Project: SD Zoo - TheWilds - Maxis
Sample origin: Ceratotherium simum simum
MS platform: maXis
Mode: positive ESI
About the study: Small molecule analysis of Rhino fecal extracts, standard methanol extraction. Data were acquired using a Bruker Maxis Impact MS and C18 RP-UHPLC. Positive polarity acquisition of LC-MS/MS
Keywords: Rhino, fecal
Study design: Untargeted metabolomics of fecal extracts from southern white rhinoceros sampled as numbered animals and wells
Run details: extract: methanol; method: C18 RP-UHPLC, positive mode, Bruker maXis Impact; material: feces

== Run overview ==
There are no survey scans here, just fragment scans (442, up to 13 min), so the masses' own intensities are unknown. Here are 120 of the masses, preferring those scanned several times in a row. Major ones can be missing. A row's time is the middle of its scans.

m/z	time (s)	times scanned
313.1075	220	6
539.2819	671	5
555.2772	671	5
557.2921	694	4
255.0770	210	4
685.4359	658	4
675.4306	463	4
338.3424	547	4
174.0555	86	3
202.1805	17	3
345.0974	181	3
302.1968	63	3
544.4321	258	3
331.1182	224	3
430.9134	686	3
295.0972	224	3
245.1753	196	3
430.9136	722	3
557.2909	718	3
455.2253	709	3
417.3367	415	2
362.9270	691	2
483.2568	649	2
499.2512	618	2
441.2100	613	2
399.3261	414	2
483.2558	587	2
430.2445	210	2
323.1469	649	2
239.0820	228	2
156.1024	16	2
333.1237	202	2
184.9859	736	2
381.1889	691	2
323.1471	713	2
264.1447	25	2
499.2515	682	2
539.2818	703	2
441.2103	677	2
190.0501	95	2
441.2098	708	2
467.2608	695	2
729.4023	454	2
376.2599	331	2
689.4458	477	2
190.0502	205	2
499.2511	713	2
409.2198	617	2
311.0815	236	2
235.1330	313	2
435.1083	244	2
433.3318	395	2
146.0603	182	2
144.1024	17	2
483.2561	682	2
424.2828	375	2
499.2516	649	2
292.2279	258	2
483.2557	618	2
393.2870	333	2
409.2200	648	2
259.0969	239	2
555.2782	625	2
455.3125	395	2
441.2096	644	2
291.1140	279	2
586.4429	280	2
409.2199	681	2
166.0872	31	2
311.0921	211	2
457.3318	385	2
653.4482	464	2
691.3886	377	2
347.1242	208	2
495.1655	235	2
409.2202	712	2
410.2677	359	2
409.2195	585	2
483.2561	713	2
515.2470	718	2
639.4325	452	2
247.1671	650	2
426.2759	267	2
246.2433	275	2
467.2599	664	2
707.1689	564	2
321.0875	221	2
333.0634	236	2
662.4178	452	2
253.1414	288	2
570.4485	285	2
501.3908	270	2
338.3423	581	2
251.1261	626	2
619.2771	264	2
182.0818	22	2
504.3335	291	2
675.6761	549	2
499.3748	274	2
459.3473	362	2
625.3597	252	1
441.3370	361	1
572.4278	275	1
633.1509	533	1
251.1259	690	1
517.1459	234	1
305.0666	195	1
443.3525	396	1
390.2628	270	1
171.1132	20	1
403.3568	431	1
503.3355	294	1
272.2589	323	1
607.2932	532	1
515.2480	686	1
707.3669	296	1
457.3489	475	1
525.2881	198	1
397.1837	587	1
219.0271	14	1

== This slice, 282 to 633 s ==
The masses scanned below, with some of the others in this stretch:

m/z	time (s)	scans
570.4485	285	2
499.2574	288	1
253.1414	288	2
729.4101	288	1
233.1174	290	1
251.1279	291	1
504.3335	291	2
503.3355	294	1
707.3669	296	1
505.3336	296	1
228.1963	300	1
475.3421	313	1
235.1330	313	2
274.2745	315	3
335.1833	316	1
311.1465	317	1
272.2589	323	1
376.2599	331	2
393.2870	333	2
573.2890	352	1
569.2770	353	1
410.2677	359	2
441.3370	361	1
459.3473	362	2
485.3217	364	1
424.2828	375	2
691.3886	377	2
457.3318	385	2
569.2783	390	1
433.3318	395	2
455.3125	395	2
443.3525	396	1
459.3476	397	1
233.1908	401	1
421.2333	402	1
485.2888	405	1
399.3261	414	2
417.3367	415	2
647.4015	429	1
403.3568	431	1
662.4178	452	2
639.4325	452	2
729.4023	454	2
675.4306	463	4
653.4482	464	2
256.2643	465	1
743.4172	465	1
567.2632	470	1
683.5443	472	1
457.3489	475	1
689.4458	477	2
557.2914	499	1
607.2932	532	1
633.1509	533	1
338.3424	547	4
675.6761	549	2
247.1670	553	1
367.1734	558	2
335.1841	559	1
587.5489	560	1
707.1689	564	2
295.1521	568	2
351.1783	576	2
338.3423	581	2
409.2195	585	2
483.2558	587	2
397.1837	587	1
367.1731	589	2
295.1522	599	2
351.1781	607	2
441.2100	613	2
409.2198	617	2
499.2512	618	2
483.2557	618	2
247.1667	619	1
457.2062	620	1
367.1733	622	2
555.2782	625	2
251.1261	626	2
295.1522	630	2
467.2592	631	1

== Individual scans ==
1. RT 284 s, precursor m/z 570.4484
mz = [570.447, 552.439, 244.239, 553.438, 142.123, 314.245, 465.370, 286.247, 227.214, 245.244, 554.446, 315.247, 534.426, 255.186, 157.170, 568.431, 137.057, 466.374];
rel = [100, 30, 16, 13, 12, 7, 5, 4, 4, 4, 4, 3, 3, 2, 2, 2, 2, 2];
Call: Tentative composition C31H60N3O6+. (p = 0.51).
Peak formulas, by exact mass: 137.057 C3H9N2O4+; 142.123 C8H16NO+; 227.214 C13H27N2O+; 244.239 C13H30N3O+; 255.186 C17H23N2+; 314.245 C16H32N3O3+; 465.370 C27H49N2O4+; 534.426 C31H56N3O4+; 552.439 C31H58N3O5+; 570.447 C31H60N3O6+ (precursor)

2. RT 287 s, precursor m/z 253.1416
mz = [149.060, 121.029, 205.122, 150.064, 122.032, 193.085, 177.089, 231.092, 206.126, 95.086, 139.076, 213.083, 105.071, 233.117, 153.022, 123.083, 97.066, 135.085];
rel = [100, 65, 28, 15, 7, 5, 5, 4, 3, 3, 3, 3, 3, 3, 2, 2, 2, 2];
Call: The ion is C12H22NaO4+. Another ion of the same compound would help confirm this.

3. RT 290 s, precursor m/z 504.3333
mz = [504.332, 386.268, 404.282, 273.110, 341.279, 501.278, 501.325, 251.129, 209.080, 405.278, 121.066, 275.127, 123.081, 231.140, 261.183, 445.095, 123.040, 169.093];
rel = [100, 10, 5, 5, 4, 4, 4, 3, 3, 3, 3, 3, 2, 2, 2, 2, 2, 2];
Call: Tentative composition C29H46NO6+. This scan alone may not settle the call.

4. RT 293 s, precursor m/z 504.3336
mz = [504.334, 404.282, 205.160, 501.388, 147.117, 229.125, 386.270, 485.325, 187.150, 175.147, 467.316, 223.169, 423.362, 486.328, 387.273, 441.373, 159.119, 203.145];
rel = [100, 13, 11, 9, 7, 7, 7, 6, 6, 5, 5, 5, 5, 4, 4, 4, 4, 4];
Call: Tentative composition C29H46NO6+. (p = 0.79).
Peak formulas, by exact mass: 147.117 C11H15+; 187.150 C14H19+; 203.145 C14H19O+; 205.160 C14H21O+; 223.169 C14H23O2+; 229.125 C15H17O2+; 386.270 C24H36NO3+; 387.273 C28H35O+; 404.282 C24H38NO4+; 504.334 C29H46NO6+ (precursor)

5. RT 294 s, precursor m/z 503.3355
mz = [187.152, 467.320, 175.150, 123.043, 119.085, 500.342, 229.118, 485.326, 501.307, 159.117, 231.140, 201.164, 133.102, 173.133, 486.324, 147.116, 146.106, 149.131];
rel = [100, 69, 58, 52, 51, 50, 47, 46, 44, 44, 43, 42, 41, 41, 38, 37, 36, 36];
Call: Tentative composition C30H47O6+.

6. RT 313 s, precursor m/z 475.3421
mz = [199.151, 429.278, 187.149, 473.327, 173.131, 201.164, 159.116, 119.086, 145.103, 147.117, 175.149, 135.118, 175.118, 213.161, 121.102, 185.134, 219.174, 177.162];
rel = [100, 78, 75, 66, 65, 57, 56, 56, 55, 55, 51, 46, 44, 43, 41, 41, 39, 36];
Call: Tentative composition C29H47O5+.

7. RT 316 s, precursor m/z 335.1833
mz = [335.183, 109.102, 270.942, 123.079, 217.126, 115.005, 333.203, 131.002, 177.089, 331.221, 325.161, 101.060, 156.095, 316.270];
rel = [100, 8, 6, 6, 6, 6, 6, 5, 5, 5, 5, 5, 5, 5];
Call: Tentative composition C17H28NaO5+. This scan alone may not settle the call.

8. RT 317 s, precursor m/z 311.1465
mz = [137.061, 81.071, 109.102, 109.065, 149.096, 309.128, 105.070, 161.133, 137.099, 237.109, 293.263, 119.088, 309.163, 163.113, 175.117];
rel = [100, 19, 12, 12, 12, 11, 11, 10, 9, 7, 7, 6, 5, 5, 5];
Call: Low-mass fragments fit 161.133 C12H17+, 109.102 C8H13+, 105.070 C8H9+, 81.071 C6H9+.

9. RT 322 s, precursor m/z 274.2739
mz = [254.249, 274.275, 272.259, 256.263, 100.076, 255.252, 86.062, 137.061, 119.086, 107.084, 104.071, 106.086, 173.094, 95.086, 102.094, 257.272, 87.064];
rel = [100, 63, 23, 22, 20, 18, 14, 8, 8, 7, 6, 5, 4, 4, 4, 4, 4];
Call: The ion is C16H36NO2+.

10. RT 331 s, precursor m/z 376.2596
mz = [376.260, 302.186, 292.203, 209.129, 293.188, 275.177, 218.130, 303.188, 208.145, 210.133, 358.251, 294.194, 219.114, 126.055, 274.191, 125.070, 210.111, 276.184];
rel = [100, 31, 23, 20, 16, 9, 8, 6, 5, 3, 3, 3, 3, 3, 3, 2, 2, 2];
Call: [M+H]+ of C21H33N3O3, probably CC(C)(C)C(=O)Nc1cc(NC(=O)C(C)(C)C)cc(NC(=O)C(C)(C)C)c1. (p = 0.71).
Structure candidates for C21H33N3O3 [M+H]+, most likely first: CC(C)(C)C(=O)Nc1cc(NC(=O)C(C)(C)C)cc(NC(=O)C(C)(C)C)c1: 71%; other: 29%
Peak formulas, by exact mass: 126.055 C6H8NO2+; 208.145 C11H18N3O+; 209.129 C11H17N2O2+; 218.130 C12H16N3O+; 219.114 C12H15N2O2+; 274.191 C16H24N3O+; 275.177 C16H23N2O2+ (*c1cc(NC(=O)C(C)(C)C)cc(NC(=O)C(C)(C)C)c1); 292.203 C16H26N3O2+ (*Nc1cc(NC(=O)C(C)(C)C)cc(NC(=O)C(C)(C)C)c1); 293.188 C16H25N2O3+; 302.186 C17H24N3O2+; 358.251 C21H32N3O2+; 376.260 C21H34N3O3+ (precursor)

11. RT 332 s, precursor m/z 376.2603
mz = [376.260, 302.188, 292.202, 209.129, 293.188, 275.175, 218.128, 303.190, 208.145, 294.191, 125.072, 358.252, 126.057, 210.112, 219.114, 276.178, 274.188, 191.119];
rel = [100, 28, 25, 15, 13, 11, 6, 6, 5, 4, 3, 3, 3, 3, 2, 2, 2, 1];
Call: [M+H]+ of C21H33N3O3, probably CC(C)(C)C(=O)Nc1cc(NC(=O)C(C)(C)C)cc(NC(=O)C(C)(C)C)c1. (p = 0.71). Likely class: Benzene and substituted derivatives.
Structure candidates for C21H33N3O3 [M+H]+, most likely first: CC(C)(C)C(=O)Nc1cc(NC(=O)C(C)(C)C)cc(NC(=O)C(C)(C)C)c1: 71%; other: 29%
Peak formulas, by exact mass: 125.072 C6H9N2O+; 126.057 C6H8NO2+; 208.145 C11H18N3O+; 209.129 C11H17N2O2+; 219.114 C12H15N2O2+; 275.175 C16H23N2O2+ (*c1cc(NC(=O)C(C)(C)C)cc(NC(=O)C(C)(C)C)c1); 292.202 C16H26N3O2+ (*Nc1cc(NC(=O)C(C)(C)C)cc(NC(=O)C(C)(C)C)c1); 293.188 C16H25N2O3+; 302.188 C17H24N3O2+; 358.252 C21H32N3O2+; 376.260 C21H34N3O3+ (precursor)

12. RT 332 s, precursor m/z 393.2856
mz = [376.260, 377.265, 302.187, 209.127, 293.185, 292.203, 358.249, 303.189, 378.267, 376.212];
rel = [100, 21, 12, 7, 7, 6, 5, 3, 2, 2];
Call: Comes out with scan 10, and the two masses fit one molecule, C21H33N3O3, as [M+H]+ there and [M+NH4]+ here. [M+NH4]+ of C21H33N3O3; best candidate, uncertain: CC(C)(C)C(=O)Nc1cc(NC(=O)C(C)(C)C)cc(NC(=O)C(C)(C)C)c1. (p = 0.67). Likely class: Benzene and substituted derivatives.
Structure candidates for C21H33N3O3 [M+NH4]+, most likely first: CC(C)(C)C(=O)Nc1cc(NC(=O)C(C)(C)C)cc(NC(=O)C(C)(C)C)c1: 67%; N-[3,5-bis(2-methylbutanoylamino)phenyl]-2-methylbutanamide, CCC(C)C(=O)Nc1cc(NC(=O)C(C)CC)cc(NC(=O)C(C)CC)c1: 5%; other: 28%
Peak formulas, by exact mass: 292.203 C16H26N3O2+; 358.249 C21H32N3O2+; 376.260 C21H34N3O3+

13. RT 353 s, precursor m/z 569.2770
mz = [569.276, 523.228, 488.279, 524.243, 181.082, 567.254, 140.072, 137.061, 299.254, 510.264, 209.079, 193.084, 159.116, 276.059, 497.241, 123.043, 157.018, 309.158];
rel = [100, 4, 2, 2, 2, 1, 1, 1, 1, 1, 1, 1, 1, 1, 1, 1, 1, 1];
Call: Low-mass fragments fit 140.072 C7H10NO2+.

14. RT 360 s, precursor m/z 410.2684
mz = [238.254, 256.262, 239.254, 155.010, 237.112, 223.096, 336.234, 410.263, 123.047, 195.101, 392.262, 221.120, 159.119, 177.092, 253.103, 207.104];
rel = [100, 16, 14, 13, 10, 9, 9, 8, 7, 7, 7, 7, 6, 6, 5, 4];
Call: C19H41NO6P+; most likely C19H40NO6P as [M+H]+. No structure assigned. This scan alone may not settle the call. (p = 0.75).
Peak formulas, by exact mass: 177.092 C11H13O2+; 207.104 C12H15O3+; 238.254 C16H32N+; 336.234 C16H35NO4P+

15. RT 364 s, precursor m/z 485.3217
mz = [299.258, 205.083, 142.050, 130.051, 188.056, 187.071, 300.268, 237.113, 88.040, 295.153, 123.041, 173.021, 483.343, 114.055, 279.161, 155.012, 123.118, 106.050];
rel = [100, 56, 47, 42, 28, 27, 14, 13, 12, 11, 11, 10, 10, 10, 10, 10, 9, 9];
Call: C25H45N2O7+; most likely C25H44N2O7 as [M+H]+. No structure assigned. (p = 0.90). Likely class: Carboxylic acids and derivatives. This scan alone may not settle the call.
Peak formulas, by exact mass: 88.040 C3H6NO2+; 106.050 C3H8NO3+; 114.055 C5H8NO2+; 123.118 C9H15+; 130.051 C5H8NO3+; 142.050 C6H8NO3+; 173.021 C5H5N2O5+; 188.056 C7H10NO5+; 205.083 C7H13N2O5+; 279.161 C16H23O4+; 295.153 C11H23N2O7+; 299.258 C18H35O3+

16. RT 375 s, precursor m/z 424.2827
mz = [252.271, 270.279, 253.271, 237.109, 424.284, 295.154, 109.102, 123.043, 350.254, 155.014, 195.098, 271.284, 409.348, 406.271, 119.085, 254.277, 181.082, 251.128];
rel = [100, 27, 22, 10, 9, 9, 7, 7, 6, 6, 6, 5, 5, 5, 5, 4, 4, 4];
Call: C20H43NO6P+; most likely C20H42NO6P as [M+H]+. No structure assigned. (p = 0.85). Likely class: Glycerophospholipids.
Peak formulas, by exact mass: 109.102 C8H13+; 119.085 C9H11+; 252.271 C17H34N+; 270.279 C17H36NO+; 424.284 C20H43NO6P+ (precursor)

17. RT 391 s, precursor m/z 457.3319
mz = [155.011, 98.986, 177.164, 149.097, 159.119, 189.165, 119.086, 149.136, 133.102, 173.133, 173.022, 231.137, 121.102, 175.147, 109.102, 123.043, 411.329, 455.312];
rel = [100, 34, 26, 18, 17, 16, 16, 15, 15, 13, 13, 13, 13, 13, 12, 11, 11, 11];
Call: The ion is C29H45O4+. This scan alone may not settle the call.

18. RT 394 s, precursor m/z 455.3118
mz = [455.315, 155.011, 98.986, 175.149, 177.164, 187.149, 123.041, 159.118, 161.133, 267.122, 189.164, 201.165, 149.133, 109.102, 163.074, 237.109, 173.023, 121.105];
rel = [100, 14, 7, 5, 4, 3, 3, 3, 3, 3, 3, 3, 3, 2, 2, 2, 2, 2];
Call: Tentative composition C27H44NaO4+. This scan alone may not settle the call. (p = 0.57).
Structure candidates for C27H44O4 [M+Na]+, most likely first: Calcitetrol, C=C1C(=CC=C2CCCC3(C)C2CCC3C(C)CCC(O)C(C)(C)O)CC(O)CC1O: 12%; other: 88%
Peak formulas, by exact mass: 109.102 C8H13+; 149.133 C11H17+; 159.118 C12H15+; 161.133 C12H17+; 163.074 C8H12NaO2+; 175.149 C13H19+; 177.164 C13H21+; 187.149 C14H19+; 201.165 C15H21+; 455.315 C27H44NaO4+ (precursor)

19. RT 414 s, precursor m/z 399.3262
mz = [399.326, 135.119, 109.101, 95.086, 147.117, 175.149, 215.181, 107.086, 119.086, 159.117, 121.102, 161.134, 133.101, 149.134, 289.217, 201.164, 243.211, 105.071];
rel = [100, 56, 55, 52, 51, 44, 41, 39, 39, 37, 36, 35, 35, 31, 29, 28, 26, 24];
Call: C27H43O2+; most likely C27H46O4 as [M+H-2H2O]+. No structure assigned. (p = 0.73).
Structure candidates, most likely first: 3beta,7beta-Dihydroxy-5beta-cholestan-26-oic acid, CC(CCCC(C)C1CCC2C3C(O)CC4CC(O)CCC4(C)C3CCC12C)C(=O)O as [M+H-2H2O]+: 21%; 3-hydroxy-5-cholestenoic acid, CC(CCCC(C)C1CCC2C3CC=C4CC(O)CCC4(C)C3CCC12C)C(=O)O as [M+H-H2O]+: 20%; other: 59%
Peak formulas, by exact mass: 95.086 C7H11+; 105.071 C8H9+; 107.086 C8H11+; 109.101 C8H13+; 119.086 C9H11+; 121.102 C9H13+; 133.101 C10H13+; 147.117 C11H15+; 149.134 C11H17+; 159.117 C12H15+; 161.134 C12H17+; 175.149 C13H19+; 215.181 C16H23+; 243.211 C18H27+; 289.217 C19H29O2+; 399.326 C27H43O2+ (precursor)

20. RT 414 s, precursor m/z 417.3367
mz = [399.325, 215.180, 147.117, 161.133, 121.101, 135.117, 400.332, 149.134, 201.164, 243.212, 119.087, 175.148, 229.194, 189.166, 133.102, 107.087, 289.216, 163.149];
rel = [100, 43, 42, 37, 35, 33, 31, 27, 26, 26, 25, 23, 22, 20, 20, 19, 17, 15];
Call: Comes out with scan 19, and together they fit one molecule, C27H46O4, as [M+H-2H2O]+ there and [M+H-H2O]+ here. So this ion is probably C27H45O3+.
Peak formulas, by exact mass: 107.087 C8H11+; 119.087 C9H11+; 121.101 C9H13+; 133.102 C10H13+; 135.117 C10H15+; 147.117 C11H15+; 149.134 C11H17+; 161.133 C12H17+; 163.149 C12H19+; 189.166 C14H21+; 201.164 C15H21+; 215.180 C16H23+; 243.212 C18H27+; 289.216 C19H29O2+

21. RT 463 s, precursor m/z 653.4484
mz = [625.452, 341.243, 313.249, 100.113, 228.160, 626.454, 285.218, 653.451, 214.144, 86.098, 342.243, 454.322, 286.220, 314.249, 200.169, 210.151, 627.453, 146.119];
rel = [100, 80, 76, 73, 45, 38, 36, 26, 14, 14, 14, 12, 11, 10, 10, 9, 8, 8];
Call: The ion is C34H61N4O8+. (p = 0.99). Likely class: Peptidomimetics.
Peak formulas, by exact mass: 100.113 C6H14N+; 146.119 C7H16NO2+; 210.151 C12H20NO2+; 228.160 C12H22NO3+; 285.218 C15H29N2O3+; 313.249 C17H33N2O3+; 653.451 C34H61N4O8+ (precursor)

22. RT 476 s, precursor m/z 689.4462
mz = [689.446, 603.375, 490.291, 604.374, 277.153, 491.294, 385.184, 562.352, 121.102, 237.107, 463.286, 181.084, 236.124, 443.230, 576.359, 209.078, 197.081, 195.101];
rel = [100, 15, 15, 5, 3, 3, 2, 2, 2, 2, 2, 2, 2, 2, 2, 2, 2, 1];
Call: Tentative composition C35H62N4NaO8+. (p = 0.65).
Structure candidates for C35H62N4O8 [M+Na]+, most likely first: CCC(C)C1NC(=O)C(C(C)C)OC(=O)C(C(C)CC)N(C)C(=O)C(C(C)C)NC(=O)C(C(C)CC)OC(=O)C(CC(C)C)NC1=O: 20%; Sporidesmolide V, CCC(C)C1N=C(O)C(C(C)C)OC(=O)C(CC(C)C)N(C)C(=O)C(C(C)C)N=C(O)C(CC(C)C)OC(=O)C(CC(C)C)N=C1O: 17%; other: 63%
Peak formulas, by exact mass: 121.102 C9H13+; 209.078 C6H13N2O6+; 236.124 C8H18N3O5+; 443.230 C21H32N4NaO5+; 463.286 C25H39N2O6+; 576.359 C32H50NO8+; 689.446 C35H62N4NaO8+ (precursor)

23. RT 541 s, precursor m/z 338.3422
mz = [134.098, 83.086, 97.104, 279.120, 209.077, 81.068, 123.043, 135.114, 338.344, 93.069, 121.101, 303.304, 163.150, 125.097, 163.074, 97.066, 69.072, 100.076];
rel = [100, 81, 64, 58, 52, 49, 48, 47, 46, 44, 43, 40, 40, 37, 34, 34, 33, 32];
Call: The ion is C22H44NO+.

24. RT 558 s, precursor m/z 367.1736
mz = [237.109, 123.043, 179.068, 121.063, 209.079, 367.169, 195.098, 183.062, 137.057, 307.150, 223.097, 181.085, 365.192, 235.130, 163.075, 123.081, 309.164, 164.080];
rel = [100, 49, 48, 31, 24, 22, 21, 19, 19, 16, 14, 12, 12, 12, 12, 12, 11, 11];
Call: Tentative composition C17H28NaO7+. This scan alone may not settle the call.

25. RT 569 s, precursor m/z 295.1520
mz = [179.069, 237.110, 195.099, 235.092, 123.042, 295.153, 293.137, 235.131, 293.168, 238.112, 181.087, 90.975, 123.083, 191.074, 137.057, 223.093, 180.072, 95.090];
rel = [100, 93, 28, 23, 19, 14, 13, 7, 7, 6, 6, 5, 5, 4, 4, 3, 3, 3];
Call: Tentative composition C14H24NaO5+. (p = 0.80).
Structure candidates for C14H24O5 [M+Na]+, most likely first: 1,2-bis[(4S)-2,2-dimethyl-1,3-dioxolan-4-yl]but-3-en-2-ol, C=CC(O)(CC1COC(C)(C)O1)C1COC(C)(C)O1: 16%; other: 84%
Peak formulas, by exact mass: 179.069 C8H12NaO3+; 181.087 C10H13O3+; 195.099 C9H16NaO3+; 235.131 C12H20NaO3+; 295.153 C14H24NaO5+ (precursor)

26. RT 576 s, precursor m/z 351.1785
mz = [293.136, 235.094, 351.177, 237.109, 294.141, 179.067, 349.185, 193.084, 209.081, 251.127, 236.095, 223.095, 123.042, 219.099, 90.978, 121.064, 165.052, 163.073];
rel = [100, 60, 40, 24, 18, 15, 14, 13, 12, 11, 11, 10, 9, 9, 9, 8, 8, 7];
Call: C17H28NaO6+; most likely C17H28O6 as [M+Na]+. No structure assigned. (p = 0.81).
Peak formulas, by exact mass: 121.064 C6H10NaO+; 163.073 C8H12NaO2+; 165.052 C7H10NaO3+; 193.084 C9H14NaO3+; 223.095 C10H16NaO4+; 235.094 C11H16NaO4+; 251.127 C12H20NaO4+; 293.136 C14H22NaO5+; 351.177 C17H28NaO6+ (precursor)

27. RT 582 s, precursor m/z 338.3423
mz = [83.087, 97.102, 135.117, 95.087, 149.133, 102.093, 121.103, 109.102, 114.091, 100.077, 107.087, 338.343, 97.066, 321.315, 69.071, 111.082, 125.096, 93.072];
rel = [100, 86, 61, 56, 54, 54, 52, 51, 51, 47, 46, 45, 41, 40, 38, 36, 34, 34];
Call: C22H44NO+; most likely C22H43NO as [M+H]+. No structure assigned. (p = 0.93). Likely class: Fatty Acyls.
Peak formulas, by exact mass: 69.071 C5H9+; 83.087 C6H11+; 95.087 C7H11+; 97.066 C6H9O+; 97.102 C7H13+; 100.077 C5H10NO+; 102.093 C5H12NO+; 107.087 C8H11+; 109.102 C8H13+; 111.082 C7H11O+; 114.091 C6H12NO+; 125.096 C8H13O+; 135.117 C10H15+; 149.133 C11H17+; 321.315 C22H41O+; 338.343 C22H44NO+ (precursor)

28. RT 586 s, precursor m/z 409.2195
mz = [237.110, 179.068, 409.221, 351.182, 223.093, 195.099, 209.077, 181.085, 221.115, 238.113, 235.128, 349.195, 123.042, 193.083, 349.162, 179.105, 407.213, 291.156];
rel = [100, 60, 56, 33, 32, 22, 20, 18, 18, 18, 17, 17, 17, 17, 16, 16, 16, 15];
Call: Unknown.

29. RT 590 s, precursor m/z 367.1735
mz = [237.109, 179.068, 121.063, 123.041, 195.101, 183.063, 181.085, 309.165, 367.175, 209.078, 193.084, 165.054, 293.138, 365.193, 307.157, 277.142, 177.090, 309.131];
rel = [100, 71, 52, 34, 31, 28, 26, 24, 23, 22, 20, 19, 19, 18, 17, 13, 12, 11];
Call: C17H28NaO7+; most likely C17H28O7 as [M+Na]+. No structure assigned. This scan alone may not settle the call. (p = 0.79).
Peak formulas, by exact mass: 121.063 C6H10NaO+; 165.054 C7H10NaO3+; 177.090 C9H14NaO2+; 179.068 C8H12NaO3+; 181.085 C8H14NaO3+; 183.063 C7H12NaO4+; 193.084 C9H14NaO3+; 195.101 C9H16NaO3+; 277.142 C14H22NaO4+; 293.138 C14H22NaO5+; 307.157 C17H23O5+; 309.131 C14H22NaO6+; 367.175 C17H28NaO7+ (precursor)

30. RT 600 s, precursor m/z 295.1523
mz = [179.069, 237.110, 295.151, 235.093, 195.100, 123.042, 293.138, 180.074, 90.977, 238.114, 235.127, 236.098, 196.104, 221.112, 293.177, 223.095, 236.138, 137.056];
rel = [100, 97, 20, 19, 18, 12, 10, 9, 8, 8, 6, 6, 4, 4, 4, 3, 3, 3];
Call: Tentative composition C14H24NaO5+. (p = 0.80).
Structure candidates for C14H24O5 [M+Na]+, most likely first: 1,2-bis[(4S)-2,2-dimethyl-1,3-dioxolan-4-yl]but-3-en-2-ol, C=CC(O)(CC1COC(C)(C)O1)C1COC(C)(C)O1: 16%; other: 84%
Peak formulas, by exact mass: 179.069 C8H12NaO3+; 195.100 C9H16NaO3+; 295.151 C14H24NaO5+ (precursor)

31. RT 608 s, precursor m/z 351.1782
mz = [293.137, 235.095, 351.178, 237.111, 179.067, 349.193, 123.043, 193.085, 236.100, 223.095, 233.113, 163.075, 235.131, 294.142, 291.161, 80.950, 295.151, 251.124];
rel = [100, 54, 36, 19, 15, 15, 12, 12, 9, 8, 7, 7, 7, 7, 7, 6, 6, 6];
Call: C17H28NaO6+; most likely C17H28O6 as [M+Na]+. No structure assigned. (p = 0.85).
Peak formulas, by exact mass: 163.075 C10H11O2+; 193.085 C9H14NaO3+; 223.095 C10H16NaO4+; 235.095 C11H16NaO4+; 235.131 C12H20NaO3+; 291.161 C17H23O4+; 293.137 C14H22NaO5+; 351.178 C17H28NaO6+ (precursor)

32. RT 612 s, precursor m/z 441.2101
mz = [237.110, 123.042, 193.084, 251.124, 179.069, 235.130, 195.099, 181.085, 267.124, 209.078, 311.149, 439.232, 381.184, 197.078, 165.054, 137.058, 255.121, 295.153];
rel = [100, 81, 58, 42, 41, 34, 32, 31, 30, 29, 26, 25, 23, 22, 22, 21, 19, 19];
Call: C20H34NaO9+; most likely C20H34O9 as [M+Na]+. No structure assigned. This scan alone may not settle the call. (p = 0.81).
Peak formulas, by exact mass: 137.058 C6H10NaO2+; 165.054 C7H10NaO3+; 179.069 C8H12NaO3+; 181.085 C8H14NaO3+; 193.084 C9H14NaO3+; 209.078 C9H14NaO4+; 255.121 C11H20NaO5+; 267.124 C14H19O5+; 295.153 C14H24NaO5+

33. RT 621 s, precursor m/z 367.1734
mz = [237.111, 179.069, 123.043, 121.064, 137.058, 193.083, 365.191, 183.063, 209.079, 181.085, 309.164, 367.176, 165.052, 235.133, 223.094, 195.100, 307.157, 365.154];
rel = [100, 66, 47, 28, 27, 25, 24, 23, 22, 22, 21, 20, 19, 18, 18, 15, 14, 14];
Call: C17H28NaO7+; most likely C17H28O7 as [M+Na]+. No structure assigned. This scan alone may not settle the call. (p = 0.78).
Peak formulas, by exact mass: 121.064 C6H10NaO+; 137.058 C6H10NaO2+; 179.069 C8H12NaO3+; 181.085 C8H14NaO3+; 183.063 C7H12NaO4+; 193.083 C9H14NaO3+; 195.100 C9H16NaO3+; 209.079 C9H14NaO4+; 223.094 C10H16NaO4+; 235.133 C12H20NaO3+; 307.157 C17H23O5+; 367.176 C17H28NaO7+ (precursor)

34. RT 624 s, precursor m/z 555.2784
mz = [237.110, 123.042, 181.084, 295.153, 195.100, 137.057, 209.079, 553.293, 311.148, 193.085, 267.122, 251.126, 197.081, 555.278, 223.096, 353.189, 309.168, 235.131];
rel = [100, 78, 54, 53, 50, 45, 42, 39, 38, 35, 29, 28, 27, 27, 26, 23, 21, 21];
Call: Formula candidates: C26H44NaO11+ 0.12.

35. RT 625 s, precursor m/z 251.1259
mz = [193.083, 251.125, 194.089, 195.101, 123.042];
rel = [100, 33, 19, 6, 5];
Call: C12H20NaO4+; most likely C12H20O4 as [M+Na]+. No structure assigned. (p = 0.73).
Peak formulas, by exact mass: 193.083 C9H14NaO3+; 195.101 C9H16NaO3+; 251.125 C12H20NaO4+ (precursor)

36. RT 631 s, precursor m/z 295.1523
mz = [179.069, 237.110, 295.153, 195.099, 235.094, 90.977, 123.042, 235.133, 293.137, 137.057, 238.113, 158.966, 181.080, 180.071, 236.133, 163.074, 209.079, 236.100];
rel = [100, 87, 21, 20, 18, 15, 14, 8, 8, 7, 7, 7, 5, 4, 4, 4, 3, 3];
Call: Tentative composition C14H24NaO5+. (p = 0.80).
Structure candidates for C14H24O5 [M+Na]+, most likely first: 1,2-bis[(4S)-2,2-dimethyl-1,3-dioxolan-4-yl]but-3-en-2-ol, C=CC(O)(CC1COC(C)(C)O1)C1COC(C)(C)O1: 16%; other: 84%
Peak formulas, by exact mass: 137.057 C6H10NaO2+; 179.069 C8H12NaO3+; 195.099 C9H16NaO3+; 295.153 C14H24NaO5+ (precursor)

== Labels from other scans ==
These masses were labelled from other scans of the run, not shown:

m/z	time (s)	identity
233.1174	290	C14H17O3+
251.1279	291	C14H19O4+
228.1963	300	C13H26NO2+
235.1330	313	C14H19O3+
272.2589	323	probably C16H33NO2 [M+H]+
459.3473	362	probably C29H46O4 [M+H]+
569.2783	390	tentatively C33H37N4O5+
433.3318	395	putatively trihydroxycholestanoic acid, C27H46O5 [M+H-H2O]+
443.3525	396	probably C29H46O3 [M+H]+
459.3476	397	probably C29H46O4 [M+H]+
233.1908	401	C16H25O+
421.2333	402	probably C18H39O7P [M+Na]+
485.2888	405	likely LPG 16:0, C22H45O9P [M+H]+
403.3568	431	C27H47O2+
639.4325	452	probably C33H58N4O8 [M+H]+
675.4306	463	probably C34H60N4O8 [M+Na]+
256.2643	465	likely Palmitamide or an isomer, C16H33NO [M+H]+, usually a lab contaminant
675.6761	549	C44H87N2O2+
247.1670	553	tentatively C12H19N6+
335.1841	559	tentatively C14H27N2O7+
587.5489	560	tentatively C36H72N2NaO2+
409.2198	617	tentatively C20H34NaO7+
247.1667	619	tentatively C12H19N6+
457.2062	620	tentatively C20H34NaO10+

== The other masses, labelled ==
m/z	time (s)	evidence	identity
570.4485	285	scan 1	tentatively C31H60N3O6+
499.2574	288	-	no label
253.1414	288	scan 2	probably C12H22NaO4+
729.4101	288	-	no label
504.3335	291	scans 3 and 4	tentatively C29H46NO6+
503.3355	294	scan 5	tentatively C30H47O6+
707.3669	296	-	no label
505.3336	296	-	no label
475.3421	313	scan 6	tentatively C29H47O5+
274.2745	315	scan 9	probably C16H36NO2+
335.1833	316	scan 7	tentatively C17H28NaO5+
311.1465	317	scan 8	no label
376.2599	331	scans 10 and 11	likely CC(C)(C)C(=O)Nc1cc(NC(=O)C(C)(C)C)cc(NC(=O)C(C)(C)C)c1, C21H33N3O3 [M+H]+, usually a lab contaminant
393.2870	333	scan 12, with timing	probably [M+NH4]+ of the molecule that gives 376.2599 (C21H33N3O3), usually a lab contaminant
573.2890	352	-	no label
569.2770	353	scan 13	no label
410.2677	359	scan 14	probably C19H40NO6P [M+H]+
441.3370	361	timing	probably [M+H-H2O]+ of the molecule that gives 459.3473 (C29H46O4)
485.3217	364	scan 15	probably C25H44N2O7 [M+H]+
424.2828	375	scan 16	probably C20H42NO6P [M+H]+
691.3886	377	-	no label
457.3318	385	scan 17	probably C29H45O4+
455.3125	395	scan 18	tentatively C27H44NaO4+
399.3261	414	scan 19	probably C27H46O4 [M+H-2H2O]+
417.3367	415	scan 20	C27H45O3+
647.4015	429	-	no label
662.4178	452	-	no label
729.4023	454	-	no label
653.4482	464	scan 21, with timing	probably [M+H]+ of the molecule that gives 675.4306 (C34H60N4O8)
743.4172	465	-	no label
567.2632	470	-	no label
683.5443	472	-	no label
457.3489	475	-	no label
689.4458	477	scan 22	tentatively C35H62N4NaO8+
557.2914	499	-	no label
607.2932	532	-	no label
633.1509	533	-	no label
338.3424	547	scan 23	probably C22H44NO+
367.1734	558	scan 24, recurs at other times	tentatively C17H28NaO7+ (perhaps background, or a peak's tail)
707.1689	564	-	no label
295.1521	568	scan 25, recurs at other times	tentatively C14H24NaO5+ (perhaps background, or a peak's tail)
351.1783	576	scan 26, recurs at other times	probably C17H28O6 [M+Na]+ (perhaps background, or a peak's tail)
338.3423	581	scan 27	probably C22H43NO [M+H]+
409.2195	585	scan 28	no label
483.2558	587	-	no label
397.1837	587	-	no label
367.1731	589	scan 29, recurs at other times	probably C17H28O7 [M+Na]+ (perhaps background, or a peak's tail)
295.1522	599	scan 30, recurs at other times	tentatively C14H24NaO5+ (perhaps background, or a peak's tail)
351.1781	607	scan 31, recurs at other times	probably C17H28O6 [M+Na]+ (perhaps background, or a peak's tail)
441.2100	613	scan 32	probably C20H34O9 [M+Na]+
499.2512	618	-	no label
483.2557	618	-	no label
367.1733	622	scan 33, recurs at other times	probably C17H28O7 [M+Na]+ (perhaps background, or a peak's tail)
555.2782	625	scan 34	no label
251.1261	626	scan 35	probably C12H20O4 [M+Na]+
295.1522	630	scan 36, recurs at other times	tentatively C14H24NaO5+ (perhaps background, or a peak's tail)
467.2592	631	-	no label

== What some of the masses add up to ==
- At 331 s, 2 masses probably come from one molecule, likely CC(C)(C)C(=O)Nc1cc(NC(=O)C(C)(C)C)cc(NC(=O)C(C)(C)C)c1 (C21H33N3O3), usually a lab contaminant: 376.2599 [M+H]+ and 393.2870 [M+NH4]+.
- At 362 s, 2 masses probably come from one molecule, C29H46O4: 459.3473 [M+H]+ and 441.3370 [M+H-H2O]+.
- At 463 s, 2 masses probably come from one molecule, C34H60N4O8: 675.4306 [M+Na]+ and 653.4482 [M+H]+.